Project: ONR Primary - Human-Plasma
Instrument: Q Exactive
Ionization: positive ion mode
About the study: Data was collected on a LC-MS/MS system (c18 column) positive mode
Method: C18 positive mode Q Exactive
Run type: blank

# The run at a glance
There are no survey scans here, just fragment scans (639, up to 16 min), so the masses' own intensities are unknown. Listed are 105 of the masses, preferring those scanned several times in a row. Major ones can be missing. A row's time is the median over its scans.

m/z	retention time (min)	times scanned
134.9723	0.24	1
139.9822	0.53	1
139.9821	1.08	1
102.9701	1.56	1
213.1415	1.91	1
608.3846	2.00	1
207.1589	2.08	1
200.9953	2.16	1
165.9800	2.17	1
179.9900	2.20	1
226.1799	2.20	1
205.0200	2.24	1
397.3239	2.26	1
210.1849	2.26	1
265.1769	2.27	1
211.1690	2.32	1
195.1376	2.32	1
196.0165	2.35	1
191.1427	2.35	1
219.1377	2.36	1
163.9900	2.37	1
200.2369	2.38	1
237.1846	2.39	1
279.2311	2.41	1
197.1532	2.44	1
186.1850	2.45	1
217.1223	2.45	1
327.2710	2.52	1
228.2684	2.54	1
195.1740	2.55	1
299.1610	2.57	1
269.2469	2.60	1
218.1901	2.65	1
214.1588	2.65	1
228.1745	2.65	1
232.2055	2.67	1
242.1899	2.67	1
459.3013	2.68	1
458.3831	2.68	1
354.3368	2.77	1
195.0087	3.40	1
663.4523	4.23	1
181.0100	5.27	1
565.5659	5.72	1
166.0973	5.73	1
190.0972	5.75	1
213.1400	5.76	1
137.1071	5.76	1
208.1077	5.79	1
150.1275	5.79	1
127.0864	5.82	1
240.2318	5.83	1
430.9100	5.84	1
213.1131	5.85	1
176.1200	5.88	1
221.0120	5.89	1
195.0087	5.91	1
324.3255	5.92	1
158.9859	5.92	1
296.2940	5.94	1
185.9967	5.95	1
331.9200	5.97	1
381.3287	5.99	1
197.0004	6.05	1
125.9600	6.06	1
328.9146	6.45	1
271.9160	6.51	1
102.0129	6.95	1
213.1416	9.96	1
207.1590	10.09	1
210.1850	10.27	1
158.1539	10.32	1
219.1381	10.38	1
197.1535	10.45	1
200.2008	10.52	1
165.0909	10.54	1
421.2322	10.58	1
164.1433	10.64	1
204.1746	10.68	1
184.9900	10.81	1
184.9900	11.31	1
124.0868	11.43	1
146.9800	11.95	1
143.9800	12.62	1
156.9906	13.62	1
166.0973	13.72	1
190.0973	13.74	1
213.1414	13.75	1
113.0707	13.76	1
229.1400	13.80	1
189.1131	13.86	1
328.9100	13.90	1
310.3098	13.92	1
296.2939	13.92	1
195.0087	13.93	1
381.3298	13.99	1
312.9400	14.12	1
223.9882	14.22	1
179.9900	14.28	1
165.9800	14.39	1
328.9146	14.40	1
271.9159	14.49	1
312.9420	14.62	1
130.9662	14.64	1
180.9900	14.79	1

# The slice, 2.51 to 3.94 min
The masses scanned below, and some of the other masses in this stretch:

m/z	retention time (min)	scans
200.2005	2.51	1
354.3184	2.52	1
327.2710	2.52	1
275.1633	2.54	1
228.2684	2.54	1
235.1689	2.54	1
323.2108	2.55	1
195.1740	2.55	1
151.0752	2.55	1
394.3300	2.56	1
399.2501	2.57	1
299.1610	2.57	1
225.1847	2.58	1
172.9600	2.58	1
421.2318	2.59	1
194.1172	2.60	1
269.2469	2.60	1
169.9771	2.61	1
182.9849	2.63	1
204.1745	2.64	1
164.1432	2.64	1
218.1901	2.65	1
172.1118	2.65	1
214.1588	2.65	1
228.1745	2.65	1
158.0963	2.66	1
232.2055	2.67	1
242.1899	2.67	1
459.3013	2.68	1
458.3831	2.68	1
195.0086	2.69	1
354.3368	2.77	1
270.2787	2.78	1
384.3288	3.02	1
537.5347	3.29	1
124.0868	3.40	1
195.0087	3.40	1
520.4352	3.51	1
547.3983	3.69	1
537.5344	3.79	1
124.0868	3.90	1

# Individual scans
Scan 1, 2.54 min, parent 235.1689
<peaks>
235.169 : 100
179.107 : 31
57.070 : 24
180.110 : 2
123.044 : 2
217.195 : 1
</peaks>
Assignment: [M+H]+ of C15H22O2; a weak lead is 3,5-Ditert-butyl-4-hydroxybenzaldehyde, CC(C)(C)c1cc(C=O)cc(C(C)(C)C)c1O or something close to it.
Annotated peaks:
- 235.169 = C15H23O2+ (precursor)
- 179.107 = C11H15O2+ (C4H8 lost)
- 123.044 = C7H7O2+ (C8H16 lost)
- 57.070 = C4H9+ (C11H14O2 lost)
Ranked candidates for C15H22O2 [M+H]+:
- 3,5-Ditert-butyl-4-hydroxybenzaldehyde, CC(C)(C)c1cc(C=O)cc(C(C)(C)C)c1O (0.44)
- 3,5-Di-tert-butylsalicylaldehyde, CC(C)(C)c1cc(C=O)c(O)c(C(C)(C)C)c1 (0.06)
- something else (0.50)

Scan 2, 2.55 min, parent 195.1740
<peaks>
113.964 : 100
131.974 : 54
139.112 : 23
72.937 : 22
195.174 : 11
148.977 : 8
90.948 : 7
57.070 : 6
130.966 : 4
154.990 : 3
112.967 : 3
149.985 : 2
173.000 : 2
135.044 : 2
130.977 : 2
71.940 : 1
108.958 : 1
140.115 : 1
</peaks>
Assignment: Tentative composition C13H23O+. The call may need more than this one scan. Much of the strong signal is not assigned to this ion.

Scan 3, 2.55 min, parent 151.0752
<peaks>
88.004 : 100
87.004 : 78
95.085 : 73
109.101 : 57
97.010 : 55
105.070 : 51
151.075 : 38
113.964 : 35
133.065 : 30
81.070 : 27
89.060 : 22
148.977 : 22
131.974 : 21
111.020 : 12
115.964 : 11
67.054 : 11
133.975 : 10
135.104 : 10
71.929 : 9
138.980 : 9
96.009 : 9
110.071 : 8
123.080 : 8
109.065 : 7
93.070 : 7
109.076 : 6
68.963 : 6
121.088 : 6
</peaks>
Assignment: Composition C9H11O2+; not identified further. A better scan would help confirm this.

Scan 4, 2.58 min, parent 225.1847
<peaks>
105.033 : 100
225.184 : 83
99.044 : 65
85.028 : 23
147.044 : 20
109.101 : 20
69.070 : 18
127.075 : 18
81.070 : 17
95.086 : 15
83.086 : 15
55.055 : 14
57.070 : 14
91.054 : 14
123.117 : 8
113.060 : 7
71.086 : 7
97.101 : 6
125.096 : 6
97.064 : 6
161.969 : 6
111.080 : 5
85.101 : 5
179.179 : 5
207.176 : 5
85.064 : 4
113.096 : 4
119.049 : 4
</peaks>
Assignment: Composition C14H25O2+; not identified further.
Annotated peaks:
- 225.184 = C14H25O2+ (precursor)
- 179.179 = C13H23+ (CH2O2 lost)
- 127.075 = C7H11O2+ (C7H14 lost)
- 125.096 = C8H13O+ (C6H12O lost)
- 123.117 = C9H15+ (C5H10O2 lost)
- 113.096 = C7H13O+ (C7H12O lost)
- 113.060 = C6H9O2+ (C8H16 lost)
- 111.080 = C7H11O+ (C7H14O lost)
- 109.101 = C8H13+ (C6H12O2 lost)
- 99.044 = C5H7O2+ (C9H18 lost)
- 97.101 = C7H13+ (C7H12O2 lost)
- 97.064 = C6H9O+ (C8H16O lost)
- 95.086 = C7H11+ (C7H14O2 lost)
- 91.054 = C7H7+
- 85.101 = C6H13+ (C8H12O2 lost)
- 85.064 = C5H9O+ (C9H16O lost)
- 85.028 = C4H5O2+ (C10H20 lost)
- 83.086 = C6H11+ (C8H14O2 lost)
- 81.070 = C6H9+ (C8H16O2 lost)
- 71.086 = C5H11+ (C9H14O2 lost)
- 69.070 = C5H9+ (C9H16O2 lost)
- 57.070 = C4H9+ (C10H16O2 lost)
- 55.055 = C4H7+ (C10H18O2 lost)

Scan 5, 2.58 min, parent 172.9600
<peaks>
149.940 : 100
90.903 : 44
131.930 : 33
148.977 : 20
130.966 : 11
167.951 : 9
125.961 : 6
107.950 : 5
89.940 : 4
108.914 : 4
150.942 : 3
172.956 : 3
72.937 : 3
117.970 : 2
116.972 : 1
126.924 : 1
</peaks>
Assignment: Reads as inorganic or metal-containing ion.

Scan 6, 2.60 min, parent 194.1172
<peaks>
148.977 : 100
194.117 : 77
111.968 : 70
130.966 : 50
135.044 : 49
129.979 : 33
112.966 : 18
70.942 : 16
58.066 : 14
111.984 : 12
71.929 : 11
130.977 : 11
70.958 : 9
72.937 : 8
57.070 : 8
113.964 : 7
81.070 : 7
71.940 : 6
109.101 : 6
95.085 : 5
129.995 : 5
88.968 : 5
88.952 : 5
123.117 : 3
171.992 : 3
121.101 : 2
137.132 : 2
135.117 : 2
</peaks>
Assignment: Ion C11H16NO2+, likely [M]+ of C11H16NO2; structure open. Much of the strong signal is not assigned to this ion.

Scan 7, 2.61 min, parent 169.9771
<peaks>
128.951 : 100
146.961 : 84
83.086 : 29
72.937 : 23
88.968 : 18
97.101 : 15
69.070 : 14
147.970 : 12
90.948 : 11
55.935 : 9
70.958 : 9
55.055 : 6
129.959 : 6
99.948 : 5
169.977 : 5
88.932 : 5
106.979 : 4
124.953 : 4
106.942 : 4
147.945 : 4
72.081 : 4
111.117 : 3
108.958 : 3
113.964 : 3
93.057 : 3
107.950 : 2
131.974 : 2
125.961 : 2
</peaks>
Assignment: Reads as inorganic or metal-containing ion.

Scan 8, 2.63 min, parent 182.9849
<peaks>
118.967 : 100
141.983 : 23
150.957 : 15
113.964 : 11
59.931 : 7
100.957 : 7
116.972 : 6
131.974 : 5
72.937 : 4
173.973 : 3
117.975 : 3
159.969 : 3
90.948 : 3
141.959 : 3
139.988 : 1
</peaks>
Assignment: Reads as inorganic or metal-containing ion.

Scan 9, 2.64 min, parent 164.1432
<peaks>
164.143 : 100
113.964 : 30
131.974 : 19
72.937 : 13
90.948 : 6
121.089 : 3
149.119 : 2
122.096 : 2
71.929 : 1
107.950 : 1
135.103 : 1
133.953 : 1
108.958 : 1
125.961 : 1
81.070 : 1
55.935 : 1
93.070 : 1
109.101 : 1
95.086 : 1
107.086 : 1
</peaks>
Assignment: Reads as inorganic or metal-containing ion.

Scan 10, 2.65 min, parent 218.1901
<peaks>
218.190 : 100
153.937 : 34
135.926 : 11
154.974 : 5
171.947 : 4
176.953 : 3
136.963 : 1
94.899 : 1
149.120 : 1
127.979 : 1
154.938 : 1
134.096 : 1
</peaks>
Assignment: Reads as inorganic or metal-containing ion.

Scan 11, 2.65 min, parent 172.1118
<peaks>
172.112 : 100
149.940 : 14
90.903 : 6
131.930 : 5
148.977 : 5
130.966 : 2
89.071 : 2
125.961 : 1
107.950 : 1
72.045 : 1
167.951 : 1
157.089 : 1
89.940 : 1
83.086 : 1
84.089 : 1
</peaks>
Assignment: Tentative composition C12H14N+. The call may need more than this one scan.

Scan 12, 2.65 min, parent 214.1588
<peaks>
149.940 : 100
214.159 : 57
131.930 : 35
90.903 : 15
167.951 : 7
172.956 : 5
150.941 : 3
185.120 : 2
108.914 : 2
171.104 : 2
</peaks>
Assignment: Reads as inorganic or metal-containing ion.

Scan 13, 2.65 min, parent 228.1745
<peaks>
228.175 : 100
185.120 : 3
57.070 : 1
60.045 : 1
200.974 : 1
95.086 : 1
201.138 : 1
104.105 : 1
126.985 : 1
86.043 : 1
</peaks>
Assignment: Tentative composition C16H22N+.

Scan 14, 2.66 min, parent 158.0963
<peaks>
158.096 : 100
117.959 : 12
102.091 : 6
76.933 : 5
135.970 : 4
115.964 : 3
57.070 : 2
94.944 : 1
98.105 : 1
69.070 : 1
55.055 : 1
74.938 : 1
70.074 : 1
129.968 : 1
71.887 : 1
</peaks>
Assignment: Reads as inorganic or metal-containing ion.

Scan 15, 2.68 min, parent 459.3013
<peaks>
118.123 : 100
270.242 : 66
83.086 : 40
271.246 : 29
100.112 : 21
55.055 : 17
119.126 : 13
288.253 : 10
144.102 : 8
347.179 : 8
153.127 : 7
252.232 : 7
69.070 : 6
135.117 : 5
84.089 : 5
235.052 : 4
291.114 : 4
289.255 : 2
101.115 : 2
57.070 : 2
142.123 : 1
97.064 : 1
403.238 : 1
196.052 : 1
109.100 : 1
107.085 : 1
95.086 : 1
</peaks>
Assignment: Tentative composition C28H44O3P+. A better scan would help confirm this. Much of the strong signal is not assigned to this ion.

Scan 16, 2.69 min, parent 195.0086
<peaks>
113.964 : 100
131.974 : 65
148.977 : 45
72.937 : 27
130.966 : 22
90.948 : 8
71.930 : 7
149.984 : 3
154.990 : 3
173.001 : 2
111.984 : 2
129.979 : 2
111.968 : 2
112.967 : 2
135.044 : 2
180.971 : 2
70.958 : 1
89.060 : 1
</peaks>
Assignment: Reads as inorganic or metal-containing ion.

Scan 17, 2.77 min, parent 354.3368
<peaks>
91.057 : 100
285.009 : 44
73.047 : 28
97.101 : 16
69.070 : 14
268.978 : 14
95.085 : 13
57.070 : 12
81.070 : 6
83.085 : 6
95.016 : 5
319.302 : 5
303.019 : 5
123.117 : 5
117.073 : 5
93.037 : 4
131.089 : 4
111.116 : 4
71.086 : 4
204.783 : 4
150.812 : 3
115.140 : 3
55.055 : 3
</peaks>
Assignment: Ion C22H44NO2+, likely [M+NH4]+ of C22H40O2; structure open. Much of the strong signal is not assigned to this ion.

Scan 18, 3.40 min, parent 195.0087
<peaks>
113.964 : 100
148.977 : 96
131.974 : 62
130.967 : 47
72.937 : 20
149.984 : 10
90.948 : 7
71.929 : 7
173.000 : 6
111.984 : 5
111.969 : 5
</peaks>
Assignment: Reads as inorganic or metal-containing ion.

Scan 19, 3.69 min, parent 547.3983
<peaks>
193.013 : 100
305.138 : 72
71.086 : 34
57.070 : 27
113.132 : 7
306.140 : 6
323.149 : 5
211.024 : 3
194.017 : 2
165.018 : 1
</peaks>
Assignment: Ion C33H55O6+, likely [M+H]+ of C33H54O6; structure open. Likely class: Benzene and substituted derivatives.
Annotated peaks:
- 323.149 = C17H23O6+
- 305.138 = C17H21O5+
- 193.013 = C9H5O5+
- 113.132 = C8H17+
- 71.086 = C5H11+
- 57.070 = C4H9+

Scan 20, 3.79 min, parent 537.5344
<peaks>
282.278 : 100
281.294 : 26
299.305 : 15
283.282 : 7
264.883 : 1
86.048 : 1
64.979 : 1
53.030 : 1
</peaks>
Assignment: [M+H]+ of C34H68N2O2; a weak lead is N-[2-(hexadecanoylamino)ethyl]hexadecanamide, CCCCCCCCCCCCCCCC(=O)NCCNC(=O)CCCCCCCCCCCCCCC or something close to it. Likely class: Fatty Acyls.
Annotated peaks:
- 299.305 = C18H39N2O+
- 282.278 = C18H36NO+
- 281.294 = C18H37N2+
Ranked candidates for C34H68N2O2 [M+H]+:
- N-[2-(hexadecanoylamino)ethyl]hexadecanamide, CCCCCCCCCCCCCCCC(=O)NCCNC(=O)CCCCCCCCCCCCCCC (0.40)
- something else (0.60)

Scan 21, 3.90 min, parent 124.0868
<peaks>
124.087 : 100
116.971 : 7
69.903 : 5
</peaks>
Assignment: Tentative composition C6H10N3+. A better scan would help confirm this.

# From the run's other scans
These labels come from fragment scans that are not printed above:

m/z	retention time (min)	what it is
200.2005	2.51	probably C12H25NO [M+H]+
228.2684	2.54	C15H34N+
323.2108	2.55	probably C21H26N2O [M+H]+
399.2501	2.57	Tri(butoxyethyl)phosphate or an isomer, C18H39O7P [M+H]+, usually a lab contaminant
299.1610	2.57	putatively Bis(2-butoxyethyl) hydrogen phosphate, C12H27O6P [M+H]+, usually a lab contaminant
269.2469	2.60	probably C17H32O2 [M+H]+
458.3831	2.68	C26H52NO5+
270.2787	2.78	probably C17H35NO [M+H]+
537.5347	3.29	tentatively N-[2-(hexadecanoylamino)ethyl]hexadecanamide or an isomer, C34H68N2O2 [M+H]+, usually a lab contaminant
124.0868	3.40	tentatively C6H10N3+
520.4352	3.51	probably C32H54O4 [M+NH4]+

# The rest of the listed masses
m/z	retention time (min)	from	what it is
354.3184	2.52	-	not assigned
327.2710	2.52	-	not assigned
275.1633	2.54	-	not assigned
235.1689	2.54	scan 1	tentatively 3,5-Ditert-butyl-4-hydroxybenzaldehyde or an isomer, C15H22O2 [M+H]+, usually a lab contaminant
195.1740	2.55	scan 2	tentatively C13H23O+ (the spectrum may be mixed)
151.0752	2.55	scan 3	probably C9H11O2+
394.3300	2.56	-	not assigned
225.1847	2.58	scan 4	C14H25O2+
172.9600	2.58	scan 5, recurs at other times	probably an inorganic or metal-containing ion (perhaps background, or a peak's tail)
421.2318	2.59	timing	probably [M+Na]+ of the molecule that gives 399.2501 (Tri(butoxyethyl)phosphate or an isomer), usually a lab contaminant
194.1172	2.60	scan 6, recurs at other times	probably C11H16NO2 [M]+ (the spectrum may be mixed) (perhaps background, or a peak's tail)
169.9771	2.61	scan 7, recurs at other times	probably an inorganic or metal-containing ion (perhaps background, or a peak's tail)
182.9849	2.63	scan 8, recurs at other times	probably an inorganic or metal-containing ion (perhaps background, or a peak's tail)
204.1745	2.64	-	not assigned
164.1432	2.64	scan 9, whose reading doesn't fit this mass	not assigned
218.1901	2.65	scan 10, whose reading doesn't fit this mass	not assigned
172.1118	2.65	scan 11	tentatively C12H14N+
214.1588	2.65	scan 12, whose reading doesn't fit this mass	not assigned
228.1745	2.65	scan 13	tentatively C16H22N+
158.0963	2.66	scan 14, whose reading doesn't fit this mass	not assigned
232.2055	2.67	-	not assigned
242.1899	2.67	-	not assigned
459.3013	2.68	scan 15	tentatively C28H44O3P+ (the spectrum may be mixed)
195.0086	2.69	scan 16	probably an inorganic or metal-containing ion
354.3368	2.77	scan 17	probably C22H40O2 [M+NH4]+ (the spectrum may be mixed)
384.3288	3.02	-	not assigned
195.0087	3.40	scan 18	probably an inorganic or metal-containing ion
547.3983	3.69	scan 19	probably C33H54O6 [M+H]+
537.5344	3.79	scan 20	tentatively N-[2-(hexadecanoylamino)ethyl]hexadecanamide or an isomer, C34H68N2O2 [M+H]+, usually a lab contaminant
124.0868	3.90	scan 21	tentatively C6H10N3+

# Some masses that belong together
- At 2.57 min, 2 masses probably come from one molecule, Tri(butoxyethyl)phosphate or an isomer (C18H39O7P), usually a lab contaminant: 399.2501 [M+H]+ and 421.2318 [M+Na]+.